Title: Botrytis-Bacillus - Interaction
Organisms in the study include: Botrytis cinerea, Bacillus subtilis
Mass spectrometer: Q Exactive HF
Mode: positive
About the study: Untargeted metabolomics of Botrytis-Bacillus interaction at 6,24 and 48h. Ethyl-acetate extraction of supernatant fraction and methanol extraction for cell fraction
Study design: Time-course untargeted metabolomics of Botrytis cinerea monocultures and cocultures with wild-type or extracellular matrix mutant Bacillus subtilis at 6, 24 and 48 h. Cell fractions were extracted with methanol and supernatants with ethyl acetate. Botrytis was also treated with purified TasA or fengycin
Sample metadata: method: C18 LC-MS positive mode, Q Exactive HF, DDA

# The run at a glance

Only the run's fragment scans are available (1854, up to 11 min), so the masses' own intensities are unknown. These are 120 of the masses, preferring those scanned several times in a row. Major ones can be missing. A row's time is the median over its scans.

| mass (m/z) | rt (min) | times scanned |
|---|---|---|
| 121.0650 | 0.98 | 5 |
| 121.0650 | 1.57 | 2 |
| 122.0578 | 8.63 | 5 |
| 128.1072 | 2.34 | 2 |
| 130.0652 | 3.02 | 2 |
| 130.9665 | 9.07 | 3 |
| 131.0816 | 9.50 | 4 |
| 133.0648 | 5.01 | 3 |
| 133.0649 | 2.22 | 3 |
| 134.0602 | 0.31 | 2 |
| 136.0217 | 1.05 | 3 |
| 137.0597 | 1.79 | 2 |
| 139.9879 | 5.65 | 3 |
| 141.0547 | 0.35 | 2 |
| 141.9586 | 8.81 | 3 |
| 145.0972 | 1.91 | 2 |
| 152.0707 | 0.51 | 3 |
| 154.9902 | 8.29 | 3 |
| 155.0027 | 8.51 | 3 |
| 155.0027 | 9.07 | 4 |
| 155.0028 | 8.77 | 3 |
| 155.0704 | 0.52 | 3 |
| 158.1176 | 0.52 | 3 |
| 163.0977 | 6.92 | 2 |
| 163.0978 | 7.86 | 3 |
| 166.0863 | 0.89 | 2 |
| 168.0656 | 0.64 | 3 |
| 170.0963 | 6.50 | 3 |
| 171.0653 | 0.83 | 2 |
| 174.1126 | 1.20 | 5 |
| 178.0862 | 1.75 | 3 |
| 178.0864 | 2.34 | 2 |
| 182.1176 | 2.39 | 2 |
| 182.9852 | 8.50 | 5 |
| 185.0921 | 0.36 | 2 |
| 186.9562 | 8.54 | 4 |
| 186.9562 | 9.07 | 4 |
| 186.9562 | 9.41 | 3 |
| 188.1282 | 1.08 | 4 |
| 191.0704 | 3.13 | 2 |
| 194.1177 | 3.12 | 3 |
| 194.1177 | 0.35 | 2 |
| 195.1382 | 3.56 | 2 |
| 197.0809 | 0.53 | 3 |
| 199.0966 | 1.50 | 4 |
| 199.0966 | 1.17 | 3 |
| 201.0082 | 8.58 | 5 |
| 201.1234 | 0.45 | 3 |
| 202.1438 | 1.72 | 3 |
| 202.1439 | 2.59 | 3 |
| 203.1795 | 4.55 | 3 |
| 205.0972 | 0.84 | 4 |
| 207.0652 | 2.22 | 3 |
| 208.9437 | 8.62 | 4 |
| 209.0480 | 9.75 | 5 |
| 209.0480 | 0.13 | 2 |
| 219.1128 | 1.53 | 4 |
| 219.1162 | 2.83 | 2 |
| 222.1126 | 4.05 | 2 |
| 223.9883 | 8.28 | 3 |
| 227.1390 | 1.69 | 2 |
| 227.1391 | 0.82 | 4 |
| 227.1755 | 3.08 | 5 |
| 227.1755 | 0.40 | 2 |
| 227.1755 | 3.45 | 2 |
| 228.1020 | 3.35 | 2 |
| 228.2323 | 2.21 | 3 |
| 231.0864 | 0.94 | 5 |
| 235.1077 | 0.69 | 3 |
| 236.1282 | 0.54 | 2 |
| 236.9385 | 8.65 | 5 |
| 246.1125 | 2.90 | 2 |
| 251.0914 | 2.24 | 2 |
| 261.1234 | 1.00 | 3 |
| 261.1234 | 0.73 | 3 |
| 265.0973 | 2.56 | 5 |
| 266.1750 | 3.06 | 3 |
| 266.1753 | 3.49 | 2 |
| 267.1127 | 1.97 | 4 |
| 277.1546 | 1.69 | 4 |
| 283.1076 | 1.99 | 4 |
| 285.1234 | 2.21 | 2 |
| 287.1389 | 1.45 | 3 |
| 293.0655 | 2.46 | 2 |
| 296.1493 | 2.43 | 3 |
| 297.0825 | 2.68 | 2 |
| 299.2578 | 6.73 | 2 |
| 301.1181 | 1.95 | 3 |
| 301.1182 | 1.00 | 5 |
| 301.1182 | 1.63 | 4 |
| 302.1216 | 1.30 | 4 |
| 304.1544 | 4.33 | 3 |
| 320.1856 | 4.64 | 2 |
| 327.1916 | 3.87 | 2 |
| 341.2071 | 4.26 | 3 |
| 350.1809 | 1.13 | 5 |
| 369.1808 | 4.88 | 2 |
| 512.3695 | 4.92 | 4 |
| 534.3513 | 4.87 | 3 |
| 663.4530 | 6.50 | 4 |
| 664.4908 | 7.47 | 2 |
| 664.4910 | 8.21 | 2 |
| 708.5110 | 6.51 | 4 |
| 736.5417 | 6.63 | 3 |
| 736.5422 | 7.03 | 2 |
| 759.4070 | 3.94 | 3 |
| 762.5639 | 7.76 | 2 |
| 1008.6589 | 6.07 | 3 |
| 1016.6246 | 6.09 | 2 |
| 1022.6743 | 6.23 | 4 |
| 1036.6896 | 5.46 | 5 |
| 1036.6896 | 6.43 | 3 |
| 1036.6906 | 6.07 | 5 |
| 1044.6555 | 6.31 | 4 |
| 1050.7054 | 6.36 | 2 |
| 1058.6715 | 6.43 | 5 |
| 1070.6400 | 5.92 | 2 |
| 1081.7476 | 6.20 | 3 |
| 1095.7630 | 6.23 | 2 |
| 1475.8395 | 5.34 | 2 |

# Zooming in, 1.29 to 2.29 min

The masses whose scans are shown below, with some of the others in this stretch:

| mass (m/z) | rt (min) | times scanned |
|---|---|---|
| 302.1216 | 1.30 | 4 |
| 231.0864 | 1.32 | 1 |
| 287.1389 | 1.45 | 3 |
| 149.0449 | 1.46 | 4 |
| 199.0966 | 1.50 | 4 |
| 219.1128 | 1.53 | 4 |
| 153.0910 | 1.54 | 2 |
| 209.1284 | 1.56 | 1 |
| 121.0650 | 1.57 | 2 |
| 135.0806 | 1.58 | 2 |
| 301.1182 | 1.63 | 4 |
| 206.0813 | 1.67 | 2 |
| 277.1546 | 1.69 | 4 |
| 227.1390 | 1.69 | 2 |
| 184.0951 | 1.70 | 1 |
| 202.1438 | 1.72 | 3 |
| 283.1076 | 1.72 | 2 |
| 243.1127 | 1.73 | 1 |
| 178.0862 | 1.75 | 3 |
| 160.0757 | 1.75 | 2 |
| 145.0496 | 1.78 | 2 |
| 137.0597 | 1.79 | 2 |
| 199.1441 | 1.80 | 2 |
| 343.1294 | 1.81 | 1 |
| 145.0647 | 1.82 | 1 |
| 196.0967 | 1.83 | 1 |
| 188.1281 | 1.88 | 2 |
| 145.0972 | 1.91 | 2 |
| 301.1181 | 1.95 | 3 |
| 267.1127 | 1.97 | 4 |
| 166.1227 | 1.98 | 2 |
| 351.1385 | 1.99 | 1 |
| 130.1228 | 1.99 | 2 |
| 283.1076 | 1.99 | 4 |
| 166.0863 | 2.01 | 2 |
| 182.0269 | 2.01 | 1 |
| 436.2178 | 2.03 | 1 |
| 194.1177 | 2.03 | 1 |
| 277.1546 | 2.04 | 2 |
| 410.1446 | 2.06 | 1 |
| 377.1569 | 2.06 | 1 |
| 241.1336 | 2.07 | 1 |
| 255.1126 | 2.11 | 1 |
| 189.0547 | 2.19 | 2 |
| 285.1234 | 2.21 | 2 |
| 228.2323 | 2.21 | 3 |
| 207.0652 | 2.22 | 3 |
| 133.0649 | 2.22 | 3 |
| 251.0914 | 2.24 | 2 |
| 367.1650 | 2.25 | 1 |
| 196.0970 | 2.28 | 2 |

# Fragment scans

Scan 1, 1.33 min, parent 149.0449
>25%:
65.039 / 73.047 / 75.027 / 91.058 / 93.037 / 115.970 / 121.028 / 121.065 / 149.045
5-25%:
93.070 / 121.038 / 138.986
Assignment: No formula scored well. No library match.

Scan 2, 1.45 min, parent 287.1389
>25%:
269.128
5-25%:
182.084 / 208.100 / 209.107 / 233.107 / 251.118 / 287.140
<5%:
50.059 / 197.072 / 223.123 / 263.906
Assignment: Ion C16H19N2O3+, likely [M+H]+ of C16H18N2O3; structure open. Confidence 0.99. Class: Harmala alkaloids.
Peak formulas, by exact mass: 209.107 = C14H13N2+ (C2H6O3 lost); 233.107 = C16H13N2+ (3 H2O lost); 251.118 = C16H15N2O+ (2 H2O lost); 269.128 = C16H17N2O2+ (H2O lost); 287.140 = precursor
Chance of each structure for C16H18N2O3 [M+H]+: OCC(O)C(O)CCc1nccc2c1[nH]c1ccccc12 (in silico): 0.11; not listed: 0.89

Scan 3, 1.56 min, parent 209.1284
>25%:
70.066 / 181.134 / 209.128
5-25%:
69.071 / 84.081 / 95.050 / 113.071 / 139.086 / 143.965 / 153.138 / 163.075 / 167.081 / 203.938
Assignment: Ion formula C11H17N2O2+; adduct and structure open. Confidence 1.00. Class: Carboxylic acids and derivatives.
Peak formulas, by exact mass: 69.071 = C5H9+; 70.066 = C4H8N+; 84.081 = C5H10N+; 95.050 = C6H7O+; 113.071 = C5H9N2O+ (C6H8O lost); 139.086 = C7H11N2O+ (C4H6O lost); 153.138 = C9H17N2+ (C2O2 lost); 163.075 = C10H11O2+ (CH6N2 lost); 167.081 = C8H11N2O2+ (C3H6 lost); 181.134 = C10H17N2O+ (CO lost); 209.128 = precursor
Chance of each structure for C11H16N2O2 [M+H]+: CC(C)C=C1NC(=O)C2CCCN2C1=O: 0.17; not listed: 0.83

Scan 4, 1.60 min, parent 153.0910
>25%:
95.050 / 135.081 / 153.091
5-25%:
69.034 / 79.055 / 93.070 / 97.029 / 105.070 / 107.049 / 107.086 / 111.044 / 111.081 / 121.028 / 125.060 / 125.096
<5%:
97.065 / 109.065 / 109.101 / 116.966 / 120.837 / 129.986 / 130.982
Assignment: Ion formula C9H13O2+; adduct and structure open. Confidence 1.00.
Peak formulas, by exact mass: 69.034 = C4H5O+ (C5H8O lost); 79.055 = C6H7+ (C3H6O2 lost); 93.070 = C7H9+ (C2H4O2 lost); 95.050 = C6H7O+ (C3H6O lost); 97.029 = C5H5O2+ (C4H8 lost); 97.065 = C6H9O+ (C3H4O lost); 105.070 = C8H9+ (CH4O2 lost); 107.049 = C7H7O+ (C2H6O lost); 107.086 = C8H11+ (CH2O2 lost); 109.065 = C7H9O+ (C2H4O lost); 109.101 = C8H13+ (CO2 lost); 111.044 = C6H7O2+ (C3H6 lost); 111.081 = C7H11O+ (C2H2O lost); 125.060 = C7H9O2+ (C2H4 lost); 125.096 = C8H13O+ (CO lost); 135.081 = C9H11O+ (H2O lost); 153.091 = precursor

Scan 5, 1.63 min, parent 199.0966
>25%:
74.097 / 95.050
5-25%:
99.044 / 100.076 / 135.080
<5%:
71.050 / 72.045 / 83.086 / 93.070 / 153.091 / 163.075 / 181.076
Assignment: Ion C10H15O4+, likely [M+H]+ of C10H14O4; structure open. Confidence 0.89.
Peak formulas, by exact mass: 95.050 = C6H7O+; 99.044 = C5H7O2+; 135.080 = C9H11O+ (CH2O2 + H2O lost); 163.075 = C10H11O2+ (2 H2O lost)

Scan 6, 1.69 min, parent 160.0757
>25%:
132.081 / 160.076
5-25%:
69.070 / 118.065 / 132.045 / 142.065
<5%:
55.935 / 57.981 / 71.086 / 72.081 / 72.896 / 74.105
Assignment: Ion formula C10H10NO+; adduct and structure open. Confidence 1.00.
Peak formulas, by exact mass: 118.065 = C8H8N+ (C2H2O lost); 132.045 = C8H6NO+ (C2H4 lost); 132.081 = C9H10N+ (CO lost); 142.065 = C10H8N+ (H2O lost); 160.076 = precursor

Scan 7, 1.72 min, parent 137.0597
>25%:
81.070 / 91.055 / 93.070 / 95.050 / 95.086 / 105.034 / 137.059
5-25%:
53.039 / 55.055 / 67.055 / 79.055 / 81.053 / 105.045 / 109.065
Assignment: Ion C8H9O2+, likely [M+H]+ of C8H8O2; structure open. Confidence 0.98. Class: Benzene and substituted derivatives.
Peak formulas, by exact mass: 53.039 = C4H5+ (C4H4O2 lost); 55.055 = C4H7+ (C4H2O2 lost); 67.055 = C5H7+ (C3H2O2 lost); 79.055 = C6H7+ (C2H2O2 lost); 81.070 = C6H9+ (C2O2 lost); 91.055 = C7H7+ (CH2O2 lost); 93.070 = C7H9+ (CO2 lost); 95.050 = C6H7O+ (C2H2O lost); 105.034 = C7H5O+ (CH4O lost); 109.065 = C7H9O+ (CO lost); 137.059 = precursor
Chance of each structure for C8H8O2 [M+H]+: Methyl benzoate, COC(=O)c1ccccc1: 0.47; not listed: 0.53

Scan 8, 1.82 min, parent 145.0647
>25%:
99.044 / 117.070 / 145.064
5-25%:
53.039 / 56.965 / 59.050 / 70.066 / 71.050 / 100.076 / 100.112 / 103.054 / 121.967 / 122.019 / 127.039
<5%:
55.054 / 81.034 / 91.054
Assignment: Losses from the precursor: CO to 117.070, C2H2O to 103.054. Fragments with one fitting formula: 117.070 C9H9+, 103.054 C8H7+, 91.054 C7H7+, 71.050 C4H7O+, 70.066 C4H8N+, 53.039 C4H5+. No formula scored well. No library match.

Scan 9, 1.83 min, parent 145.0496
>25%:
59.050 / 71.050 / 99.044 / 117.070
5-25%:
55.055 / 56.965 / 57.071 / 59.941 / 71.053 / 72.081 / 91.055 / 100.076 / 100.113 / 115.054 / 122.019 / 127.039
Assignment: Ion formula C6H9O4+; adduct and structure open. A better scan would help confirm this. Confidence 0.98.
Peak formulas, by exact mass: 55.055 = C4H7+ (C2H2O4 lost); 57.071 = C4H9+ (C2O4 lost); 59.050 = C3H7O+ (C3H2O3 lost); 71.050 = C4H7O+ (C2H2O3 lost); 99.044 = C5H7O2+ (CH2O2 lost); 127.039 = C6H7O3+ (H2O lost)

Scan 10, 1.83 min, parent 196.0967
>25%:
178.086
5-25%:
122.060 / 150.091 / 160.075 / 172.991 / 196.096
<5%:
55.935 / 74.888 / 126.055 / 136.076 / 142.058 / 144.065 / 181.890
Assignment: Ion C10H14NO3+, likely [M+H]+ of C10H13NO3; structure open. Confidence 0.79.
Peak formulas, by exact mass: 122.060 = C7H8NO+ (C3H6O2 lost); 126.055 = C6H8NO2+ (C4H6O lost); 136.076 = C8H10NO+ (C2H4O2 lost); 150.091 = C9H12NO+ (CH2O2 lost); 160.075 = C10H10NO+ (2 H2O lost); 178.086 = C10H12NO2+ (H2O lost); 196.096 = precursor
Chance of each structure for C10H13NO3 [M+H]+: CCCNc1c(O)cccc1C(=O)O: 0.10; 2-(4-hydroxyanilino)butanoic acid, CCC(Nc1ccc(O)cc1)C(=O)O: 0.04; not listed: 0.86

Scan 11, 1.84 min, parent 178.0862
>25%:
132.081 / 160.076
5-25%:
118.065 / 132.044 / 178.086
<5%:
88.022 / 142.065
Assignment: Ion formula C10H12NO2+; adduct and structure open. Confidence 1.00.
Peak formulas, by exact mass: 118.065 = C8H8N+ (C2H4O2 lost); 132.044 = C8H6NO+ (C2H6O lost); 132.081 = C9H10N+ (CH2O2 lost); 160.076 = C10H10NO+ (H2O lost); 178.086 = precursor

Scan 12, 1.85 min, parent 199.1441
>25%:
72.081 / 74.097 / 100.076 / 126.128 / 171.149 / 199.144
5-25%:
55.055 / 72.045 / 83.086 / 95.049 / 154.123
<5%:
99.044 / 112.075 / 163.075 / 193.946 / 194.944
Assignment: Ion formula C10H19N2O2+; adduct and structure open. Confidence 1.00.
Peak formulas, by exact mass: 55.055 = C4H7+; 72.045 = C3H6NO+; 72.081 = C4H10N+; 74.097 = C4H12N+; 83.086 = C6H11+; 95.049 = C6H7O+; 100.076 = C5H10NO+ (C5H9NO lost); 126.128 = C8H16N+ (C2H3NO2 lost); 154.123 = C9H16NO+ (CH3NO lost); 171.149 = C9H19N2O+ (CO lost); 199.144 = precursor
Chance of each structure for C10H18N2O2 [M+H]+: 3,6-Diisopropylpiperazine-2,5-dione, CC(C)C1NC(=O)C(C(C)C)NC1=O: 0.16; not listed: 0.84

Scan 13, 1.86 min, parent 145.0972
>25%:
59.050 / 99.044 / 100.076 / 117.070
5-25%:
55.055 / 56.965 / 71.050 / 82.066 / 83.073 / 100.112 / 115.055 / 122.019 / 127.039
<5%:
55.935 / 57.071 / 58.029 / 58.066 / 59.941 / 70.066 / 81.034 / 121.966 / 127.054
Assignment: Ion formula C6H13N2O2+; adduct and structure open. Confidence 0.98.
Peak formulas, by exact mass: 55.055 = C4H7+ (C2H6N2O2 lost); 57.071 = C4H9+ (C2H4N2O2 lost); 59.050 = C3H7O+ (C3H6N2O lost); 71.050 = C4H7O+ (C2H6N2O lost); 82.066 = C5H8N+ (CH5NO2 lost); 99.044 = C5H7O2+ (CH6N2 lost); 100.076 = C5H10NO+ (CH3NO lost)

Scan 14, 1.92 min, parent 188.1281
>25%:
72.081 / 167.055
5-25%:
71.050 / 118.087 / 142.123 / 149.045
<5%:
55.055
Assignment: Ion C9H18NO3+, likely [M+H]+ of C9H17NO3; structure open. Confidence 0.97. Class: Carboxylic acids and derivatives.
Peak formulas, by exact mass: 71.050 = C4H7O+; 72.081 = C4H10N+; 118.087 = C5H12NO2+ (C4H6O lost); 142.123 = C8H16NO+ (CH2O2 lost)
Chance of each structure for C9H17NO3 [M+H]+: 3-methyl-2-(2-methylpropanoylamino)butanoic acid, CC(C)C(=O)NC(C(=O)O)C(C)C: 0.07; 2-(butanoylamino)pentanoic acid, CCCC(=O)NC(CCC)C(=O)O: 0.03; not listed: 0.90

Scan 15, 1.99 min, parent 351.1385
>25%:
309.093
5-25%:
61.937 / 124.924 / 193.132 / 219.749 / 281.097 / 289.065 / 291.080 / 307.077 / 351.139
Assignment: Losses from the precursor: C3H6 to 309.093. Formula candidates: C25H19O2+ 0.66. If C25H19O2+: assigned ions: 309.093 C22H13O2+, 281.097 C21H13O+. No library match.

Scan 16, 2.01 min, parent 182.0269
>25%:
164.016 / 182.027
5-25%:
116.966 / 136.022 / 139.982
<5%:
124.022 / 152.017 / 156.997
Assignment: Ion C8H8NO2S+, likely [M+H]+ of C8H7NO2S; structure open. Confidence 0.89.
Peak formulas, by exact mass: 136.022 = C7H6NS+ (CH2O2 lost); 152.017 = C7H6NOS+ (CH2O lost); 164.016 = C8H6NOS+ (H2O lost); 182.027 = precursor
Chance of each structure for C8H7NO2S [M+H]+: OCc1ccc(-c2nccs2)o1 (in silico): 0.21; not listed: 0.79

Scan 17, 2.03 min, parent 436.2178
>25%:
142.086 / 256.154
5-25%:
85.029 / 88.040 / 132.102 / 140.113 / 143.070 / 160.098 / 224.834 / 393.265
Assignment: Ion formula C19H34NO10+; adduct and structure open. Confidence 0.94.
Peak formulas, by exact mass: 85.029 = C4H5O2+; 88.040 = C3H6NO2+; 132.102 = C6H14NO2+; 142.086 = C7H12NO2+; 143.070 = C7H11O3+; 160.098 = C7H14NO3+; 256.154 = C13H22NO4+

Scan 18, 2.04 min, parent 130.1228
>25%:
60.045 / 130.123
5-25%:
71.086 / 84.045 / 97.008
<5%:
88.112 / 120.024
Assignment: Ion C7H16NO+, likely [M+H]+ of C7H15NO; structure open. Confidence 0.96.
Peak formulas, by exact mass: 60.045 = C2H6NO+ (C5H10 lost); 71.086 = C5H11+ (C2H5NO lost); 130.123 = precursor
Chance of each structure for C7H15NO [M+H]+: N-(2-methylbutyl)acetamide, CCC(C)CNC(C)=O: 0.11; N-pentylacetamide, CCCCCNC(C)=O: 0.09; N-(3-Methylbutyl)acetamide, CC(=O)NCCC(C)C: 0.07; not listed: 0.73

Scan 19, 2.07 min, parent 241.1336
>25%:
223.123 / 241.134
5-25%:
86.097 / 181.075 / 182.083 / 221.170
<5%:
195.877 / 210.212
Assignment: Losses from the precursor: H2O to 223.123. Fragments with one fitting formula: 86.097 C5H12N+. No formula scored well. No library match.

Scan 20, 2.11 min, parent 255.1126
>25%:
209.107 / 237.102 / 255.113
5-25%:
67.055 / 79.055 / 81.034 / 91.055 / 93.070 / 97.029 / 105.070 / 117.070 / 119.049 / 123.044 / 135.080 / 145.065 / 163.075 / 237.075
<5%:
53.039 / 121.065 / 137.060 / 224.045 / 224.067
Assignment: Ion C15H15N2O2+, likely [M+H]+ of C15H14N2O2; structure open. Confidence 0.84.
Peak formulas, by exact mass: 53.039 = C4H5+; 67.055 = C5H7+; 79.055 = C6H7+; 81.034 = C5H5O+; 91.055 = C7H7+; 93.070 = C7H9+; 97.029 = C5H5O2+; 105.070 = C8H9+; 117.070 = C9H9+; 119.049 = C8H7O+; 123.044 = C7H7O2+; 135.080 = C9H11O+; 137.060 = C8H9O2+; 145.065 = C10H9O+; 163.075 = C10H11O2+ (C5H4N2 lost); 209.107 = C14H13N2+ (CH2O2 lost); 237.102 = C15H13N2O+ (H2O lost); 255.113 = precursor
Chance of each structure for C15H14N2O2 [M+H]+: Oxopropaline G, Cc1cnc(C(=O)CCO)c2[nH]c3ccccc3c12: 0.09; O=C(O)CCCc1nccc2c1[nH]c1ccccc12 (in silico): 0.06; 3-benzo[g]quinoxalin-3-ylpropane-1,2-diol, OCC(O)Cc1cnc2cc3ccccc3cc2n1: 0.04; Cc1cc(CO)[nH]c1C=C1C(=O)Nc2ccccc21: 0.03; CC(O)c1cccc2nc3c(CO)cccc3nc12 (in silico): 0.03; not listed: 0.75

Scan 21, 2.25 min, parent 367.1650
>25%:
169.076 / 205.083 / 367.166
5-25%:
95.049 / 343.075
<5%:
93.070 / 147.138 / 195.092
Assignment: Tentative composition C21H23N2O4+. Confidence 0.55.
Peak formulas, by exact mass: 95.049 = C6H7O+; 169.076 = C11H9N2+; 195.092 = C13H11N2+; 367.166 = precursor

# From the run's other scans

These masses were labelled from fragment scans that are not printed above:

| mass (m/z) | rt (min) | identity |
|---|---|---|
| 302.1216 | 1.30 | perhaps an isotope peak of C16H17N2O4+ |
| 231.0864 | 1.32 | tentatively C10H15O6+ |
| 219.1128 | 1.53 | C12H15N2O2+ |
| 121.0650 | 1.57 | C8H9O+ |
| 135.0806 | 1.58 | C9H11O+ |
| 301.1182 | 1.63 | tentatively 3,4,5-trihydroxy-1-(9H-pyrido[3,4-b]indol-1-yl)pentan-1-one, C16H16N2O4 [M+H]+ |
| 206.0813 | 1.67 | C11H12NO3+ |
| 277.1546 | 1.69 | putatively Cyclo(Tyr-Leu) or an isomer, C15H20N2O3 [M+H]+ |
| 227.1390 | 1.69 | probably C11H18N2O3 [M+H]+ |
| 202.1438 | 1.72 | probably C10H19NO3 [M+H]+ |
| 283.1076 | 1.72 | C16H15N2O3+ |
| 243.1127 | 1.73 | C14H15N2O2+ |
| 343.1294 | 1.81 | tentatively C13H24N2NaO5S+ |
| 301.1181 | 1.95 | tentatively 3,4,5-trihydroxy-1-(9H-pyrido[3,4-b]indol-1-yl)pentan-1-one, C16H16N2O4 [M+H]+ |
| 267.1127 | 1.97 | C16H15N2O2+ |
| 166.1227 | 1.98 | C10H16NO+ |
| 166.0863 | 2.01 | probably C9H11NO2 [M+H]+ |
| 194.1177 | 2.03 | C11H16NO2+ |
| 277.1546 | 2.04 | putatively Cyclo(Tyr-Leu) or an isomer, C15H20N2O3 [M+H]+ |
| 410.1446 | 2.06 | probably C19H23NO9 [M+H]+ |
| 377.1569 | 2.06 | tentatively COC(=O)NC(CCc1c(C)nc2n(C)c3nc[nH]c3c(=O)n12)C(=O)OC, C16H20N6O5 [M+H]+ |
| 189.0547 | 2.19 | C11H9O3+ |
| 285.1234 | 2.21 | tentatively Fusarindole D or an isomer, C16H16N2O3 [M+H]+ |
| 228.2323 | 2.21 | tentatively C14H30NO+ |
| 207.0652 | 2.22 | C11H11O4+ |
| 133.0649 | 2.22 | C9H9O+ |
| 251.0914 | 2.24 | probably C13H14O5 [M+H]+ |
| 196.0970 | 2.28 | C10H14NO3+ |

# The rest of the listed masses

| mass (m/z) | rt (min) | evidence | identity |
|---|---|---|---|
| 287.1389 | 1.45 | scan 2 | probably C16H18N2O3 [M+H]+ |
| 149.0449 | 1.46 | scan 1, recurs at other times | no label (perhaps background, or a peak's tail) |
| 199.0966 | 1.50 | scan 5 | probably C10H14O4 [M+H]+ |
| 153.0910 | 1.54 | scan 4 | C9H13O2+ |
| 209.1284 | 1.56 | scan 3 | C11H17N2O2+ |
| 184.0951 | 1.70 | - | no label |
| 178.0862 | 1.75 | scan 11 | C10H12NO2+ |
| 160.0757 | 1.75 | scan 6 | C10H10NO+ |
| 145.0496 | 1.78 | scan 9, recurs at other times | probably C6H9O4+ (perhaps background, or a peak's tail) |
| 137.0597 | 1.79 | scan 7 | probably C8H8O2 [M+H]+ |
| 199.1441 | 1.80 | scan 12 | C10H19N2O2+ |
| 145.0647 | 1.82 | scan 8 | no label |
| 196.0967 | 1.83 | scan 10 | probably C10H13NO3 [M+H]+ |
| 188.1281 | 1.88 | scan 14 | probably C9H17NO3 [M+H]+ |
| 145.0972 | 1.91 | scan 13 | C6H13N2O2+ |
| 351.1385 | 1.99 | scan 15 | no label |
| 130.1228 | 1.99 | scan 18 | probably C7H15NO [M+H]+ |
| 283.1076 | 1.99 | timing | probably [M+H-H2O]+ of the molecule that gives 301.1181 (C16H16N2O4) |
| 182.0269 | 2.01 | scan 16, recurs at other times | probably C8H7NO2S [M+H]+ (perhaps background, or a peak's tail) |
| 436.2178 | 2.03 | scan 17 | C19H34NO10+ |
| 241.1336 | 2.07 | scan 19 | no label |
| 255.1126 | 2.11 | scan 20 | probably C15H14N2O2 [M+H]+ |
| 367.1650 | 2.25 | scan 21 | tentatively C21H23N2O4+ |

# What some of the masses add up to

- At 1.95 min, 2 masses probably come from one molecule, tentatively 3,4,5-trihydroxy-1-(9H-pyrido[3,4-b]indol-1-yl)pentan-1-one (C16H16N2O4): 301.1181 [M+H]+ and 283.1076 [M+H-H2O]+.